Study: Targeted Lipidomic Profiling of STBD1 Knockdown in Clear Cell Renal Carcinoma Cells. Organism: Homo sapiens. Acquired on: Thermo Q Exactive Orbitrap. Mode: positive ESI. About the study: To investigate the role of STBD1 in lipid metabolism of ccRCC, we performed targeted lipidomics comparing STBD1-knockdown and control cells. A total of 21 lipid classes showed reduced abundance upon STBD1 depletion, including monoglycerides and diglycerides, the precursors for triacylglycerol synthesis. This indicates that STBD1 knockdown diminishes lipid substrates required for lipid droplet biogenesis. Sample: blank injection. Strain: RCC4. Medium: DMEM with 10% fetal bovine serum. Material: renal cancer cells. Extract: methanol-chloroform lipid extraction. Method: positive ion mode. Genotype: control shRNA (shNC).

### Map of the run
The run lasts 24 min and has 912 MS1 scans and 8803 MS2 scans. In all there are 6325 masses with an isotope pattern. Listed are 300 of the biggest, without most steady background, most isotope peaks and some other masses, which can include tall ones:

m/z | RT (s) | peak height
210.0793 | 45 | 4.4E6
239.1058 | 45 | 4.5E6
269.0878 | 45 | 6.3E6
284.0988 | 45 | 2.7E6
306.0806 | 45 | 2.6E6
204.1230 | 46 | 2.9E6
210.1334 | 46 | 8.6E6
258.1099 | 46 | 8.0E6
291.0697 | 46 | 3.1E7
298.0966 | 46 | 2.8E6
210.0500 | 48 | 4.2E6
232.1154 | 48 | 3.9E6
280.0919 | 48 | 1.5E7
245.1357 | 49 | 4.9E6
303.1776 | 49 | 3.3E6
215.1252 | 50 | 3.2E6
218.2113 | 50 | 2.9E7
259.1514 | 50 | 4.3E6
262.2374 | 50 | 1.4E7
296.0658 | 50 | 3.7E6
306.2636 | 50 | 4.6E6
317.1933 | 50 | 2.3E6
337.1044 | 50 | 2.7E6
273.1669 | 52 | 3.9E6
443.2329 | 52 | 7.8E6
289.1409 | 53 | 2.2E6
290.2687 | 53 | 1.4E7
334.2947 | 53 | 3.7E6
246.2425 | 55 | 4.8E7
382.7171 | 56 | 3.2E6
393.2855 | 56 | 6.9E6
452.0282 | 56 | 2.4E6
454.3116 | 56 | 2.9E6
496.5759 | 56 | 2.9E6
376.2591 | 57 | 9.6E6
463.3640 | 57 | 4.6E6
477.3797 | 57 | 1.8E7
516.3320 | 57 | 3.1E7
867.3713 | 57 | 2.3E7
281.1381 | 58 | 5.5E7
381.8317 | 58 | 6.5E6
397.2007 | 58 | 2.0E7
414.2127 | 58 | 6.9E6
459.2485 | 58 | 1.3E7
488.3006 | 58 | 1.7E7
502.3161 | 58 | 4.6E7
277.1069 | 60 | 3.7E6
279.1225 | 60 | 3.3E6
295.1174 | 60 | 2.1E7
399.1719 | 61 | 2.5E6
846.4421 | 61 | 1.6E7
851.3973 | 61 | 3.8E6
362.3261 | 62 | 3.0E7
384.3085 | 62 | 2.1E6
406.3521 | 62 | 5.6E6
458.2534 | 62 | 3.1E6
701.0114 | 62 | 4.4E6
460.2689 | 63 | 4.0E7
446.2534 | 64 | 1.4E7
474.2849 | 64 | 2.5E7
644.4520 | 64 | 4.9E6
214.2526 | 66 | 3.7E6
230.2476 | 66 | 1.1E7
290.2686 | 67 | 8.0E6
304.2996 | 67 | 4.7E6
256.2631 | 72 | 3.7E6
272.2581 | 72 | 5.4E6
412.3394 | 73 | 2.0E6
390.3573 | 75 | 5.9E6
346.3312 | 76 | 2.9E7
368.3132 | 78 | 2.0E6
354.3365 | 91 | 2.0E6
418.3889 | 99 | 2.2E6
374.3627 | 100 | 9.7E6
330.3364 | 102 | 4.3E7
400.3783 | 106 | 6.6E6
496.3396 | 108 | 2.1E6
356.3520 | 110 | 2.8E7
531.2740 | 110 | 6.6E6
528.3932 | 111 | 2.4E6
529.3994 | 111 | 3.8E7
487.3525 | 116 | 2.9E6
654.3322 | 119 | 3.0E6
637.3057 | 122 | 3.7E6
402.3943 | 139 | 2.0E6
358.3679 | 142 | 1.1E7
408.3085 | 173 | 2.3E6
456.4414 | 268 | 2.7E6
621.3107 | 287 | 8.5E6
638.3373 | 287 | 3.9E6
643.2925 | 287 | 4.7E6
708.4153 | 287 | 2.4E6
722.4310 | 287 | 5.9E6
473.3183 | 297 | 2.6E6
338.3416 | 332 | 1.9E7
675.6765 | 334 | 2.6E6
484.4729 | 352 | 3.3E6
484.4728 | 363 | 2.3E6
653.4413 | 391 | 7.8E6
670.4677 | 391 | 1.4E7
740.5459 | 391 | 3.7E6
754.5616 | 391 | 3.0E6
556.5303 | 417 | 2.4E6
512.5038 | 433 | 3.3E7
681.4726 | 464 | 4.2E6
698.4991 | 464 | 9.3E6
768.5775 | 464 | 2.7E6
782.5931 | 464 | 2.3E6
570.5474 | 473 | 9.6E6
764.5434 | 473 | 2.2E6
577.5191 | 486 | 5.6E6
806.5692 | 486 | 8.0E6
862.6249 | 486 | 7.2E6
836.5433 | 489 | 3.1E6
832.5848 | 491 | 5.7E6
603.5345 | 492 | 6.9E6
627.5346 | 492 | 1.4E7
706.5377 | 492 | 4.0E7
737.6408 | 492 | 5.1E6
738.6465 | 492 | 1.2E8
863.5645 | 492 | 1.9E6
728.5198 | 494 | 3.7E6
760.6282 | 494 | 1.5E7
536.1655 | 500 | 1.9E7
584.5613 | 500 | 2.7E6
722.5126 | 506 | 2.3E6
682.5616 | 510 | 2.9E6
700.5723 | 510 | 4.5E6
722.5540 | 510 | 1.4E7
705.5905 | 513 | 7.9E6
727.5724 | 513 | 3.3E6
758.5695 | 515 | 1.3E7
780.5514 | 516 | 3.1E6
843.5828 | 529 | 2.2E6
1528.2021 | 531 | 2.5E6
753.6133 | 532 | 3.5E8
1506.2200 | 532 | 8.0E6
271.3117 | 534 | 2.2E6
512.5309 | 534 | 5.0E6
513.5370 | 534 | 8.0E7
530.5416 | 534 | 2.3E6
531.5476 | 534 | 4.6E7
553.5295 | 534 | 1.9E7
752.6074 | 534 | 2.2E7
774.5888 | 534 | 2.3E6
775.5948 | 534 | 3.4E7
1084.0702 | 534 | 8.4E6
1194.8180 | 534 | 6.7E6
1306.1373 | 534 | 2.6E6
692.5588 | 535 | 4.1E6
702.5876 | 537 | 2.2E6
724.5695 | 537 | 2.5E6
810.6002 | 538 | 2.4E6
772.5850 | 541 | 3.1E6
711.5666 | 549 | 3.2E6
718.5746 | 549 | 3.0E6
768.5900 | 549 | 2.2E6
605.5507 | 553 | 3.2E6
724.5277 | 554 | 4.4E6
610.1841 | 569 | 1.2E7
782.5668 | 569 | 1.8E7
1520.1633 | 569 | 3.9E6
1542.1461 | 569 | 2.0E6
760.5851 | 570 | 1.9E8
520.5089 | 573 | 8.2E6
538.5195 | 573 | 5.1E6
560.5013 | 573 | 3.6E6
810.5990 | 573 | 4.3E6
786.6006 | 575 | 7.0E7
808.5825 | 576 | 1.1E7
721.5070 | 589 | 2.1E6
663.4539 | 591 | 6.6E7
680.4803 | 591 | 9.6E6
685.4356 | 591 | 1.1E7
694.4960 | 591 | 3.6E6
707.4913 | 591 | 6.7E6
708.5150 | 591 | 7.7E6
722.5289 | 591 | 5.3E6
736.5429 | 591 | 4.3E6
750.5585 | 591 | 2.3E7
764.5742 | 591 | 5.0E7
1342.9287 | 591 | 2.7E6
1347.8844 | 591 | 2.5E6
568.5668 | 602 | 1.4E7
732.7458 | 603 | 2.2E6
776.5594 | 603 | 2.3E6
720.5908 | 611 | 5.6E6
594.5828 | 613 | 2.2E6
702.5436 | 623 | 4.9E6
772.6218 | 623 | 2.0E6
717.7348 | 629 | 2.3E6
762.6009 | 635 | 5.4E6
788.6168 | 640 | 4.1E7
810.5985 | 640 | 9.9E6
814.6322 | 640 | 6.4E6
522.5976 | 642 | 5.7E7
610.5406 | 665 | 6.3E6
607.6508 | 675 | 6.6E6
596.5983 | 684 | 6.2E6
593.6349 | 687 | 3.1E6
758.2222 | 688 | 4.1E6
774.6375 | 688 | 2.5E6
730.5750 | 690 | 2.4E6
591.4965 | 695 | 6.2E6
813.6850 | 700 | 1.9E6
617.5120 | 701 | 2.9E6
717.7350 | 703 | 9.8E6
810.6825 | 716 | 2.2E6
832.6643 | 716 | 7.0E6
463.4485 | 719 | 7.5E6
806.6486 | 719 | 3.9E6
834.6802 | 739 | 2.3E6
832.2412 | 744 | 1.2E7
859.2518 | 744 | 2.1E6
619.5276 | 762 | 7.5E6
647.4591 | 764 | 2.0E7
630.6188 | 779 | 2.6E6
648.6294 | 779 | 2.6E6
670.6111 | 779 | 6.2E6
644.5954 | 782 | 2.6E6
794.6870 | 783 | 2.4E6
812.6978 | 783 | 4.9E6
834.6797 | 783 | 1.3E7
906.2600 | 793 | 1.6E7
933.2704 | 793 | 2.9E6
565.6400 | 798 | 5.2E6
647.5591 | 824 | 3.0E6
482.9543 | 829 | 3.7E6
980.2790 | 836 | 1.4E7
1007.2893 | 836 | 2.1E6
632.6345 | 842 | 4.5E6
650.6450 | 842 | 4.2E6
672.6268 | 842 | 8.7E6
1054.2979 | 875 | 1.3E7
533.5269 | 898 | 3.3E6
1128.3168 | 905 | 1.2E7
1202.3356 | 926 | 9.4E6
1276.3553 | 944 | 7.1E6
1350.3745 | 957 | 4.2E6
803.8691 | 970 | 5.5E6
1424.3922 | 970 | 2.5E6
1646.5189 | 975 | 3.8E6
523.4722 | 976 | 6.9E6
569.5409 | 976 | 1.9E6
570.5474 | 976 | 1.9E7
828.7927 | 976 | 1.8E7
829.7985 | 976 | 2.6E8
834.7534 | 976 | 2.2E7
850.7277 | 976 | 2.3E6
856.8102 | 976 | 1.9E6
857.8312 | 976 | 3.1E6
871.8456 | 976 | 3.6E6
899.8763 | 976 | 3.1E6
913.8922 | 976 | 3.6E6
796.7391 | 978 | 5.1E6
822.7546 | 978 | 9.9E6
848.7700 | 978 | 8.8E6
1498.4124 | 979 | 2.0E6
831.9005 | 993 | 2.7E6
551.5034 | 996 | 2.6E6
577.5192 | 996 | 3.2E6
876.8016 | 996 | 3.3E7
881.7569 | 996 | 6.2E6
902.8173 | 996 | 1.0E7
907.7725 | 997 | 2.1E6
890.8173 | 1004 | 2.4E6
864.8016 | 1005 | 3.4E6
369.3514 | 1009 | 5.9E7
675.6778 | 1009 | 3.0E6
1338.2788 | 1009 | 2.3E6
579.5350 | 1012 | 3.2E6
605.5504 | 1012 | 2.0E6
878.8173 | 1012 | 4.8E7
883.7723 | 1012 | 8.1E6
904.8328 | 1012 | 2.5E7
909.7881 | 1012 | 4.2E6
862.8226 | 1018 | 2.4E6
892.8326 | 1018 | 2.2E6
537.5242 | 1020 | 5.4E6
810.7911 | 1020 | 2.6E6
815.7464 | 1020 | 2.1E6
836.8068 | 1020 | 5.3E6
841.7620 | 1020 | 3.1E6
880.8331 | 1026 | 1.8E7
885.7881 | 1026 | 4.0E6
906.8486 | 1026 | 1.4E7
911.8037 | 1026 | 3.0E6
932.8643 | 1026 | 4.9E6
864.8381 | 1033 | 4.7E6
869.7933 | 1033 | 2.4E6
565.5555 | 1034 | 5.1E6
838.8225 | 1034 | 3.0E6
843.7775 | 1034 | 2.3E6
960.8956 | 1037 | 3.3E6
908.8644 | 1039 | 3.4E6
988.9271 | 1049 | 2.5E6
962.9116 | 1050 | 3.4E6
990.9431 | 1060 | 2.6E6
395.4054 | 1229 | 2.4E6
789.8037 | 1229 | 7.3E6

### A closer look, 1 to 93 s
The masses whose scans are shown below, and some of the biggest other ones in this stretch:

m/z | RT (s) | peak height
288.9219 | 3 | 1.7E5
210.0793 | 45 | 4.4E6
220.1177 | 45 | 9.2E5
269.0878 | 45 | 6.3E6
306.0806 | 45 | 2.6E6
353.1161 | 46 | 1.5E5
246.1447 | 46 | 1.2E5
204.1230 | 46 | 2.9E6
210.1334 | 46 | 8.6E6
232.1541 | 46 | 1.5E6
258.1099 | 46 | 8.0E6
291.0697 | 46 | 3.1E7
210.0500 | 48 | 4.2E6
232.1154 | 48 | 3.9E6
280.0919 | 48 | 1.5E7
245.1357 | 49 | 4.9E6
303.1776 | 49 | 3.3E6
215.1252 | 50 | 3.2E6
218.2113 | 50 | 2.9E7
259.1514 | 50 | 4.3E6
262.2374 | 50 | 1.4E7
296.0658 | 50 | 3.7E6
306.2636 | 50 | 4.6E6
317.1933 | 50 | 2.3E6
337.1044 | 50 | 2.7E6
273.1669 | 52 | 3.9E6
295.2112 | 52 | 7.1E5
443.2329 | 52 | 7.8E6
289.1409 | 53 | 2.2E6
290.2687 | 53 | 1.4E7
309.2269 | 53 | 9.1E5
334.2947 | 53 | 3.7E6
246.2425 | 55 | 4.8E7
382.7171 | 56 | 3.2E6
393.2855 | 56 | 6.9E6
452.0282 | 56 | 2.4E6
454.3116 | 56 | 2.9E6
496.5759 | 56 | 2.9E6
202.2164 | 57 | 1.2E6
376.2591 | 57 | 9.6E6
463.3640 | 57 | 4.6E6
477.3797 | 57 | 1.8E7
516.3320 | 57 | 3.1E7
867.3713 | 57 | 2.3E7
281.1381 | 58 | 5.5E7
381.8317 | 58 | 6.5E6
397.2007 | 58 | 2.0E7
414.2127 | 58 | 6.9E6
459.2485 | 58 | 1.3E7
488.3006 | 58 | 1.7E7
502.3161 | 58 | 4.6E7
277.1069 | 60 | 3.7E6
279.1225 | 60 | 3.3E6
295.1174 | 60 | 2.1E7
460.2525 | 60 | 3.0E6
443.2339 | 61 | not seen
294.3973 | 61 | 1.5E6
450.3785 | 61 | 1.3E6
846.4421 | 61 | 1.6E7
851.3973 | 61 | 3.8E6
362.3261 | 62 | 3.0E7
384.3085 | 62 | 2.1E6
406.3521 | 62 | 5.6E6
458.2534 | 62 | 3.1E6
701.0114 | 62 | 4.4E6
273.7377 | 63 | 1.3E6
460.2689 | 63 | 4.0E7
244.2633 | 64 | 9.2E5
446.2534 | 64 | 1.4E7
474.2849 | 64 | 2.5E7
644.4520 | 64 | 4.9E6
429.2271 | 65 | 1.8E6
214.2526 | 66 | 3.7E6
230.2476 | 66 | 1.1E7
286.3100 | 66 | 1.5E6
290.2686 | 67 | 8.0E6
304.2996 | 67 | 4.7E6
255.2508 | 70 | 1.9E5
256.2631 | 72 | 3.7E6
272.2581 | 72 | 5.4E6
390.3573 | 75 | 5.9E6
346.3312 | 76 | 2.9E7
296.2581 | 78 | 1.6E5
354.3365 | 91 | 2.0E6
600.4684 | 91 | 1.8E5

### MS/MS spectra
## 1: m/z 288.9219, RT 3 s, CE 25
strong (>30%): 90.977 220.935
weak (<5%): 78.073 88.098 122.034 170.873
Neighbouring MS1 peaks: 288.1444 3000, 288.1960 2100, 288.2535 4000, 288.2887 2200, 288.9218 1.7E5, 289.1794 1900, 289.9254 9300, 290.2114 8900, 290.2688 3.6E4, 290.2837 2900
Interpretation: Reads as inorganic or metal-containing ion. This scan alone may not settle the call. Confidence 0.78.

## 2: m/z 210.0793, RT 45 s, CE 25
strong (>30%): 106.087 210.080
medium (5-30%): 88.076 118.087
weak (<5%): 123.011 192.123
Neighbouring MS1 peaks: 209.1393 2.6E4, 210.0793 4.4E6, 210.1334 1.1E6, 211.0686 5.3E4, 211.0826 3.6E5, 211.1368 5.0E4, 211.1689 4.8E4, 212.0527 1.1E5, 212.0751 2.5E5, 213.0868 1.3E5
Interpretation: Best ion formula, uncertain: C7H16NO4S+. Confidence 0.79.
Ranked candidates:
  3-[bis(2-hydroxyethyl)amino]propane-1-sulfonic acid, O=S(=O)(O)CCCN(CCO)CCO as [M+H-H2O]+ (0.25)
  2-[bis(2-hydroxyethyl)amino]-3-sulfanylpropanoic acid, O=C(O)C(CS)N(CCO)CCO as [M+H]+ (0.09)
  not listed (0.66)

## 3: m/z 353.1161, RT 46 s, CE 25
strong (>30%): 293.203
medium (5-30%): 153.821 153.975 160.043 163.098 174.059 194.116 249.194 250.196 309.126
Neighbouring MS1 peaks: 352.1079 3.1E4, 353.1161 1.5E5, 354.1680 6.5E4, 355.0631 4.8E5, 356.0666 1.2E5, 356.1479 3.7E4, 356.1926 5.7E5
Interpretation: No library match. Formula: undetermined. Neutral losses: CO2 to 309.126. By mass alone: 163.098 C7H15O4+.

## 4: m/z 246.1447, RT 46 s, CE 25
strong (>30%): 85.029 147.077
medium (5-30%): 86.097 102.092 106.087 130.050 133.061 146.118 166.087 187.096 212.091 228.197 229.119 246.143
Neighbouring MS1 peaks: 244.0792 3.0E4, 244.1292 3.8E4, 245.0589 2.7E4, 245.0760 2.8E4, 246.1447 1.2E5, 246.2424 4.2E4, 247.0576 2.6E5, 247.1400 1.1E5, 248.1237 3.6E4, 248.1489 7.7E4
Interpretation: Ion C10H20N3O4+; neutral C10H19N3O4, RDBE 3; structure open.

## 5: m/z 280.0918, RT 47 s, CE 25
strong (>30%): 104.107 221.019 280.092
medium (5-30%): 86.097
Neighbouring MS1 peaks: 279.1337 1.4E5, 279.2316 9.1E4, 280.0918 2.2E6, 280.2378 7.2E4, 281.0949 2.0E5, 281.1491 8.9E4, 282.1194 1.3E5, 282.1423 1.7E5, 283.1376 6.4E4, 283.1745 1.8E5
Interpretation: Glycero-3-phosphocholine, C[N+](C)(C)CCOP(=O)([O-])OCC(O)CO; C8H20NO6P, [M+Na]+. No standard was run. Confidence 0.98. Class: Glycerophospholipids.
Ranked candidates for C8H20NO6P [M+Na]+:
  Glycero-3-phosphocholine, C[N+](C)(C)CCOP(=O)([O-])OCC(O)CO (0.98)
  not listed (0.02)

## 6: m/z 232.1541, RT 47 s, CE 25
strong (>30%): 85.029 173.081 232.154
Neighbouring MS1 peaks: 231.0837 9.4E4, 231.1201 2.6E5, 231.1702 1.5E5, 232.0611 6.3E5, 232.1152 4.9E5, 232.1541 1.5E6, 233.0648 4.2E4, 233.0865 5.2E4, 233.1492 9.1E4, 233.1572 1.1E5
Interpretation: The ion is C11H22NO4+. Confidence 1.00.

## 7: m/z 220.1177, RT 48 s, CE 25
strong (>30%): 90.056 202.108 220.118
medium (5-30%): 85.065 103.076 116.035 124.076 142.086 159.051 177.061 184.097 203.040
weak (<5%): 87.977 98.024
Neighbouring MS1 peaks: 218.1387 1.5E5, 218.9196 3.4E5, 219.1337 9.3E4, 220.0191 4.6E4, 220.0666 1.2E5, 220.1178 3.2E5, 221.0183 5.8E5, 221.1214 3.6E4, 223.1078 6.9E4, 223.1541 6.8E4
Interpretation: [M+H]+ of pantothenic acid (C9H17NO5); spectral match. C(C)(C)(CO)C(O)C(=O)NCCC(=O)O. Class: Organooxygen compounds.

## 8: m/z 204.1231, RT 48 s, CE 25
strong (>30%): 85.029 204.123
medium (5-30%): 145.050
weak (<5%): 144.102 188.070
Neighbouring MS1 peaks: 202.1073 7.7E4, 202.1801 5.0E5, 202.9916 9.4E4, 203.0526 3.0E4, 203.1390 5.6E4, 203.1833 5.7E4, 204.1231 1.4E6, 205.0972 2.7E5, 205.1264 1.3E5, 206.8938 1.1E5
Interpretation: The ion is C9H18NO4+. Confidence 1.00. Class: Carboxylic acids and derivatives.

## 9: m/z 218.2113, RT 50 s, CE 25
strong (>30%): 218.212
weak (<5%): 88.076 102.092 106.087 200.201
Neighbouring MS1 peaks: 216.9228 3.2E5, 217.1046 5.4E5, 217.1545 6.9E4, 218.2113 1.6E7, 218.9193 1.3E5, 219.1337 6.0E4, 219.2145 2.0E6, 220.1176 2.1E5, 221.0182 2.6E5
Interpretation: The ion is C12H28NO2+. Confidence 1.00.

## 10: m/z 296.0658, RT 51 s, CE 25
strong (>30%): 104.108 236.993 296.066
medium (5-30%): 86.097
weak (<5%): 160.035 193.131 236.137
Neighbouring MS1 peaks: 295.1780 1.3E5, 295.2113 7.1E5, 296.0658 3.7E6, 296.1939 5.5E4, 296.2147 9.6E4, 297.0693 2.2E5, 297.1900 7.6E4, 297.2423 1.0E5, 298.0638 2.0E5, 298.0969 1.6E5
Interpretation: Glycero-3-phosphocholine, C[N+](C)(C)CCOP(=O)([O-])OCC(O)CO; C8H20NO6P, [M+K]+. No standard was run. Confidence 0.95. Class: Glycerophospholipids.
Ranked candidates for C8H20NO6P [M+K]+:
  Glycero-3-phosphocholine, C[N+](C)(C)CCOP(=O)([O-])OCC(O)CO (0.95)
  not listed (0.05)

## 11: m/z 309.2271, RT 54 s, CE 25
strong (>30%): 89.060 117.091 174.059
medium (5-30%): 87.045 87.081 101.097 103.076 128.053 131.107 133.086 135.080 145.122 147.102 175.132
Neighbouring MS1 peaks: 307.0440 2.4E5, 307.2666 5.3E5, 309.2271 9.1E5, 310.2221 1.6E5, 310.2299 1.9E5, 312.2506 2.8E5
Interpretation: Likely formula C15H32O6 ([M+H]+, ion C15H33O6+). Confidence 0.93. Class: Organooxygen compounds.
Ranked candidates for C15H32O6 [M+H]+:
  CCCOCCOCCOCCOCCOCCOCC (0.08)
  CCOCCOCCOCCCOCCOCCOCC (in silico) (0.08)
  OCCCOCCCOCCCOCCCOCCCO (0.06)
  not listed (0.78)

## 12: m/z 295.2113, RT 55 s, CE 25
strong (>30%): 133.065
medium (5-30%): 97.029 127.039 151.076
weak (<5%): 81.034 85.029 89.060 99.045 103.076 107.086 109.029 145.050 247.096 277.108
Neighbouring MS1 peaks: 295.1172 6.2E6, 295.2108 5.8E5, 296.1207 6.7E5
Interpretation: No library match. Formula candidates: C14H31O6+, score 0.92. Top candidate: [M+H]+ of C14H30O6. The spectrum may be mixed.

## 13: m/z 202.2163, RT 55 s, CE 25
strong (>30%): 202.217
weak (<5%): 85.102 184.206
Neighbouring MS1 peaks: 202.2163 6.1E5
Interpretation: The ion is C12H28NO+. Confidence 0.97.

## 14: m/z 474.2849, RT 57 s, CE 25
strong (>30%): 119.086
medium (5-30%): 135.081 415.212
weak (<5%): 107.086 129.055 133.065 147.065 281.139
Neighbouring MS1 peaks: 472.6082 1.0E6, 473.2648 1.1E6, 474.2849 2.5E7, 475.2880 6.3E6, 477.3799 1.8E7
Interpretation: The ion is C27H40NO6+. Confidence 0.91.

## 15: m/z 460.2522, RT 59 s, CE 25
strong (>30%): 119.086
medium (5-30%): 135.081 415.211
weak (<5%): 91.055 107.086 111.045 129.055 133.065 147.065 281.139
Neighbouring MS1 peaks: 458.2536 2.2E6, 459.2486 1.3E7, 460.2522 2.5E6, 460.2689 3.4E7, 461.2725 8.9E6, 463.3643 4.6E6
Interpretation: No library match. Formula: undetermined. By mass alone: 135.081 C9H11O+, 119.086 C9H11+. The spectrum may be mixed.

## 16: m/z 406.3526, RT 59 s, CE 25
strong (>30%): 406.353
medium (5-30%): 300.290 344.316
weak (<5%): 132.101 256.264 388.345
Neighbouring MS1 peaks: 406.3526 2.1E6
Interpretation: Best ion formula, uncertain: C22H48NO5+.

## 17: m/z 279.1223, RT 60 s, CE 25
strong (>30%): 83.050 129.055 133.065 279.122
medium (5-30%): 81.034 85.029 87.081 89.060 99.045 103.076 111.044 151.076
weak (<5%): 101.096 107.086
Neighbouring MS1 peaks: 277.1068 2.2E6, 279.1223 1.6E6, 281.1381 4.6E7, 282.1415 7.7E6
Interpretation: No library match. Formula candidates: C15H19O5+, score 0.58. Top candidate: [M+H]+ of C15H18O5. Neutral losses: C6H10O4 to 133.065. By mass alone: 133.065 C9H9O+, 129.055 C6H9O3+, 111.044 C6H7O2+, 99.045 C5H7O2+, 83.050 C5H7O+.

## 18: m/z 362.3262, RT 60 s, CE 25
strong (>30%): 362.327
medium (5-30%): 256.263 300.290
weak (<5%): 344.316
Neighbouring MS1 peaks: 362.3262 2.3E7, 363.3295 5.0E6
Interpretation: The ion is C20H44NO4+.

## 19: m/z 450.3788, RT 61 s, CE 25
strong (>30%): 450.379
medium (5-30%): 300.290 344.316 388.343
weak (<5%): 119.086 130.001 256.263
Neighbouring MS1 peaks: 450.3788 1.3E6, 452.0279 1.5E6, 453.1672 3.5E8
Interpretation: Best ion formula, uncertain: C24H52NO6+. The call may need more than this one scan.

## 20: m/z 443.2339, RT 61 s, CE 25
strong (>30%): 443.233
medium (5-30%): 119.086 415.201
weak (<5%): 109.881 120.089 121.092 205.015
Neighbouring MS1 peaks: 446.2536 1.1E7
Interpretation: Best ion formula, uncertain: C28H31N2O3+. This scan alone may not settle the call. Confidence 0.88.

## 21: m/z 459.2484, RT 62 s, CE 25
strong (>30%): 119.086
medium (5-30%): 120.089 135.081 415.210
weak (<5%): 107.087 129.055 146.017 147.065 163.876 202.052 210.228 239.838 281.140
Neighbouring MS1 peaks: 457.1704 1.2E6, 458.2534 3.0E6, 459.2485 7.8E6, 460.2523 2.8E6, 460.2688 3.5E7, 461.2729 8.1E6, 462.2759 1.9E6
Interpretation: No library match. Formula: undetermined. By mass alone: 135.081 C9H11O+, 119.086 C9H11+.

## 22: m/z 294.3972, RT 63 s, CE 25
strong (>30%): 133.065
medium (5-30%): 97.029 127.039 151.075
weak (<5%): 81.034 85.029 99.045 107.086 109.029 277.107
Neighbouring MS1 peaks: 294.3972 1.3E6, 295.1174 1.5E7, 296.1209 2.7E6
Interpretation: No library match. Formula: undetermined.

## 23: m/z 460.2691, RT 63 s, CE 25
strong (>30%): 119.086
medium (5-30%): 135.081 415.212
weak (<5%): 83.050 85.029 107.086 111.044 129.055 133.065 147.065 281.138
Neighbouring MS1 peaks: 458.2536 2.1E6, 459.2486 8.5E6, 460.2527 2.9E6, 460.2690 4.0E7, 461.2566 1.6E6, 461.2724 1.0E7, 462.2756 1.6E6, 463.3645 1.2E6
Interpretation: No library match. Formula: undetermined. By mass alone: 135.081 C9H11O+, 119.086 C9H11+.

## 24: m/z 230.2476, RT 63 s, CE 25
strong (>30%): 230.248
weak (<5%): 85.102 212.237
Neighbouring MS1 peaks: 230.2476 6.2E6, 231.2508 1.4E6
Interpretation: The ion is C14H32NO+. This scan alone may not settle the call. Confidence 0.96.
Ranked candidates for C14H31NO [M+H]+:
  14-aminotetradecan-1-ol, NCCCCCCCCCCCCCCO (0.22)
  12-(dimethylamino)dodecan-6-ol, CCCCCC(O)CCCCCCN(C)C (0.08)
  not listed (0.70)

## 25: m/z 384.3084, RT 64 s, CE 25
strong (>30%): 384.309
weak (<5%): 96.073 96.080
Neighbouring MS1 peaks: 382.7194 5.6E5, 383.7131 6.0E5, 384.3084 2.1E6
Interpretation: The ion is C20H43NNaO4+. Another ion of the same compound would help confirm this.

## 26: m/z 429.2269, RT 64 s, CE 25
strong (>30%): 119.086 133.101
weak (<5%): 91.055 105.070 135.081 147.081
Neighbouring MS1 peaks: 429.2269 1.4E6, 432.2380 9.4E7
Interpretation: Likely formula C25H32O6 ([M+H]+, ion C25H33O6+). Confidence 0.72.

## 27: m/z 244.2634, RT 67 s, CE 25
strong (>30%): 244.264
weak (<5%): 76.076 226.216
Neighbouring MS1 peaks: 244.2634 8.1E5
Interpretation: Best ion formula, uncertain: C15H34NO+. This scan alone may not settle the call. Confidence 0.82.
Ranked candidates for C15H33NO [M+H]+:
  laurixamine, CCCCCCCCCCCCOCCCN (0.10)
  2-[dodecyl(methyl)amino]ethanol, CCCCCCCCCCCCN(C)CCO (0.08)
  not listed (0.82)

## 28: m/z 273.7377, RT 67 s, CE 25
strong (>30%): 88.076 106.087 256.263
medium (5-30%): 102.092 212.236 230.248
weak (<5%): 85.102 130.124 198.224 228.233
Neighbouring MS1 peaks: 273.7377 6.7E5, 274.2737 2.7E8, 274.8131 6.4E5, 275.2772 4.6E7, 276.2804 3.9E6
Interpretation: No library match. Formula: undetermined.

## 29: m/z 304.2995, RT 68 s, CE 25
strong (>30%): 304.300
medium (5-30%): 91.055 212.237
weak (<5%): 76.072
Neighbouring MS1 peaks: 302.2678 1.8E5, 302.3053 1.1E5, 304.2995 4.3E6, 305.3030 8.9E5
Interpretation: Tentatively Benzododecinium, CCCCCCCCCCCC[N+](C)(C)Cc1ccccc1 or a related isomer (C21H38N, [M]+). Confidence 0.63. Class: Benzene and substituted derivatives.

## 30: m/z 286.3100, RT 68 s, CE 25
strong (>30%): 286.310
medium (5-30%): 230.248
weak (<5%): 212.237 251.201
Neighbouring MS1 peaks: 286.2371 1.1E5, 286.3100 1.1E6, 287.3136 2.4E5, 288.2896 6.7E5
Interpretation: Best ion formula, uncertain: C18H40NO+. This scan alone may not settle the call. Confidence 0.77.

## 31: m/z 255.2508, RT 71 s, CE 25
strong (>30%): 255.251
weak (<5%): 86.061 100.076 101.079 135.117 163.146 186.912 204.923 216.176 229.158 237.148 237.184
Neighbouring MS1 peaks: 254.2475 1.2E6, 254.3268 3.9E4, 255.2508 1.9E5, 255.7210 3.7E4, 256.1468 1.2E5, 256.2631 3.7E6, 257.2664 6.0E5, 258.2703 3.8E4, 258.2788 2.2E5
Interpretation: Best ion formula, uncertain: C16H32NO+. The selected precursor is its M+1 isotope peak.

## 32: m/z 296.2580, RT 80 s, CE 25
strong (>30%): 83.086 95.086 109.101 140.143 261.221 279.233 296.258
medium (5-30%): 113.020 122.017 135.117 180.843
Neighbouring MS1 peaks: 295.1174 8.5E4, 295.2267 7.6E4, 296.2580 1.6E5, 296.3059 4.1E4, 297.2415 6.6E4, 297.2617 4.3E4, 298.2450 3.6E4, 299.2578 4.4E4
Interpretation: Best ion formula, uncertain: C18H34NO2+. Confidence 0.71.
Ranked candidates for C18H33NO2 [M+H]+:
  18-aminooctadeca-9,12-dienoic acid, NCCCCCC=CCC=CCCCCCCCC(=O)O (0.17)
  not listed (0.83)

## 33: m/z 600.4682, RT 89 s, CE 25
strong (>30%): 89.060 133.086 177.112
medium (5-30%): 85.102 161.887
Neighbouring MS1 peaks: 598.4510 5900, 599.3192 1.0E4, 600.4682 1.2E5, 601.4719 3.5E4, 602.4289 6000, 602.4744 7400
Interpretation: Likely Polidocanol, CCCCCCCCCCCCOCCOCCOCCOCCOCCOCCOCCOCCOCCO or a close isomer (C30H62O10, [M+NH4]+). Confidence 0.71. Class: Organooxygen compounds.

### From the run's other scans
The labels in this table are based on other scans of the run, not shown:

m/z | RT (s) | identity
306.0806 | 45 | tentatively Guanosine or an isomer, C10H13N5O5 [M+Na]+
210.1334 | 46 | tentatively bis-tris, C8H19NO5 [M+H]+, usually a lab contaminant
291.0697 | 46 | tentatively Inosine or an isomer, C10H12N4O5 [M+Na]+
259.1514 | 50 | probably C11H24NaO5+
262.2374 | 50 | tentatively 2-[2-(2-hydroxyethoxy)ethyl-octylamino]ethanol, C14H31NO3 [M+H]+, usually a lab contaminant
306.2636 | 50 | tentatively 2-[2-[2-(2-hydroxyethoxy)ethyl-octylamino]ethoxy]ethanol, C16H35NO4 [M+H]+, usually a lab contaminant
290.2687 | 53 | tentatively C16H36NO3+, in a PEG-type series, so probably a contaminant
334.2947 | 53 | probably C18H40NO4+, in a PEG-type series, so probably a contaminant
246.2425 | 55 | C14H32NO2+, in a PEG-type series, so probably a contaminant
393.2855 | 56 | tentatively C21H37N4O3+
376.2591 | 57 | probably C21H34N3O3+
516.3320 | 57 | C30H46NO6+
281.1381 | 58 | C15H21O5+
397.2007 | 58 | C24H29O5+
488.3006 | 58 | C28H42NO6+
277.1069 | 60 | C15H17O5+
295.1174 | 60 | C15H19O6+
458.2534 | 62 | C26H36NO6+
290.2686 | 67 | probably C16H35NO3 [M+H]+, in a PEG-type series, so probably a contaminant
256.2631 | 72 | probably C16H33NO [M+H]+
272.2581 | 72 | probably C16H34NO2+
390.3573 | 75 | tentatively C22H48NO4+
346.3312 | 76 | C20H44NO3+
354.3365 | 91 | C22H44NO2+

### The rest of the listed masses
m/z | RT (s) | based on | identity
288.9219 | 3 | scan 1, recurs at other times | probably an inorganic or metal-containing ion (perhaps background, or a peak's tail)
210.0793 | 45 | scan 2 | tentatively C7H16NO4S+
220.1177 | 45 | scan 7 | putatively pantothenic acid, C9H17NO5 [M+H]+
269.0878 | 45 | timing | probably [M+H]+ of the molecule that gives 291.0697 (tentatively Inosine or an isomer)
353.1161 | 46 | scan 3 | not assigned
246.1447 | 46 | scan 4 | C10H20N3O4+
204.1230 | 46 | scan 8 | C9H18NO4+
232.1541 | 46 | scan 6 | C11H22NO4+
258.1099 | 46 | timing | probably [M+H]+ of the molecule that gives 280.0919 (Glycero-3-phosphocholine)
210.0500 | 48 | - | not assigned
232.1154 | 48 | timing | probably [M+Na]+ of the molecule that gives 210.1334 (tentatively bis-tris), usually a lab contaminant
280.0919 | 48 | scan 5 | Glycero-3-phosphocholine, C8H20NO6P [M+Na]+
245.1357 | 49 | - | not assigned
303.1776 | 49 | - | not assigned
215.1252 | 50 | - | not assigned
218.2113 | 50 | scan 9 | C12H28NO2+
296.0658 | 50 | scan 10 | Glycero-3-phosphocholine, C8H20NO6P [M+K]+
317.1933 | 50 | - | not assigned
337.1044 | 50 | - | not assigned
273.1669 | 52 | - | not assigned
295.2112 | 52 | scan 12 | not assigned
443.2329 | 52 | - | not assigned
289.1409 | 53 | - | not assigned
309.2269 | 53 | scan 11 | probably C15H32O6 [M+H]+
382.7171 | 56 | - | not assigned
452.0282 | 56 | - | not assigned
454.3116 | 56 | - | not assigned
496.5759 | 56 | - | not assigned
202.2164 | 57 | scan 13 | C12H28NO+, in a PEG-type series, so probably a contaminant
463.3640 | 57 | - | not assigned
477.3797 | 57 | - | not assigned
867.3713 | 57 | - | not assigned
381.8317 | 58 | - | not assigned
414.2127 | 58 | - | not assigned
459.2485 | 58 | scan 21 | not assigned
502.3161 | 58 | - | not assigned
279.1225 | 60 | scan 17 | not assigned
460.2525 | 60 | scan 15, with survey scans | probably an isotope peak of 458.2534
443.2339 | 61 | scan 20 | tentatively C28H31N2O3+ (not in the survey scan, so doubtful)
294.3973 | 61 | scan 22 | not assigned
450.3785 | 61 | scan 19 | tentatively C24H52NO6+
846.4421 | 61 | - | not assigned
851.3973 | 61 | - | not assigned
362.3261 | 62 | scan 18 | probably C20H44NO4+
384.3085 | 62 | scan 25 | probably C20H43NNaO4+
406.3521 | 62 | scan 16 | tentatively C22H48NO5+
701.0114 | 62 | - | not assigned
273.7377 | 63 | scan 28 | not assigned
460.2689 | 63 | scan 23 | not assigned
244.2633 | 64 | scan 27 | tentatively C15H34NO+
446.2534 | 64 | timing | probably [M+NH4]+ of the molecule that gives 429.2271 (C25H32O6)
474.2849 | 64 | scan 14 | C27H40NO6+
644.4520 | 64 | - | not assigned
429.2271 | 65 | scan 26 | probably C25H32O6 [M+H]+
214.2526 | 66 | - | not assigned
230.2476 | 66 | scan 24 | probably C14H32NO+
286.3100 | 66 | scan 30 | tentatively C18H40NO+, in a PEG-type series, so probably a contaminant
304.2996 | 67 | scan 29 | tentatively Benzododecinium or an isomer, C21H38N [M]+, usually a lab contaminant
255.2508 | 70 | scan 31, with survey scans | probably an isotope peak of 254.2475
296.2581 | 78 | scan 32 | tentatively C18H34NO2+
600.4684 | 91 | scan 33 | likely Polidocanol or an isomer, C30H62O10 [M+NH4]+, usually a lab contaminant

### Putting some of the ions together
- At 46 s, 2 masses probably come from one molecule, tentatively Inosine or an isomer (C10H12N4O5): 291.0697 [M+Na]+ and 269.0878 [M+H]+.
- At 46 s, 2 masses probably come from one molecule, tentatively bis-tris (C8H19NO5), usually a lab contaminant: 210.1334 [M+H]+ and 232.1154 [M+Na]+.
- At 48 s, 2 masses probably come from one molecule, Glycero-3-phosphocholine (C8H20NO6P): 280.0919 [M+Na]+ and 258.1099 [M+H]+.
- At 65 s, 2 masses probably come from one molecule, C25H32O6: 429.2271 [M+H]+ and 446.2534 [M+NH4]+.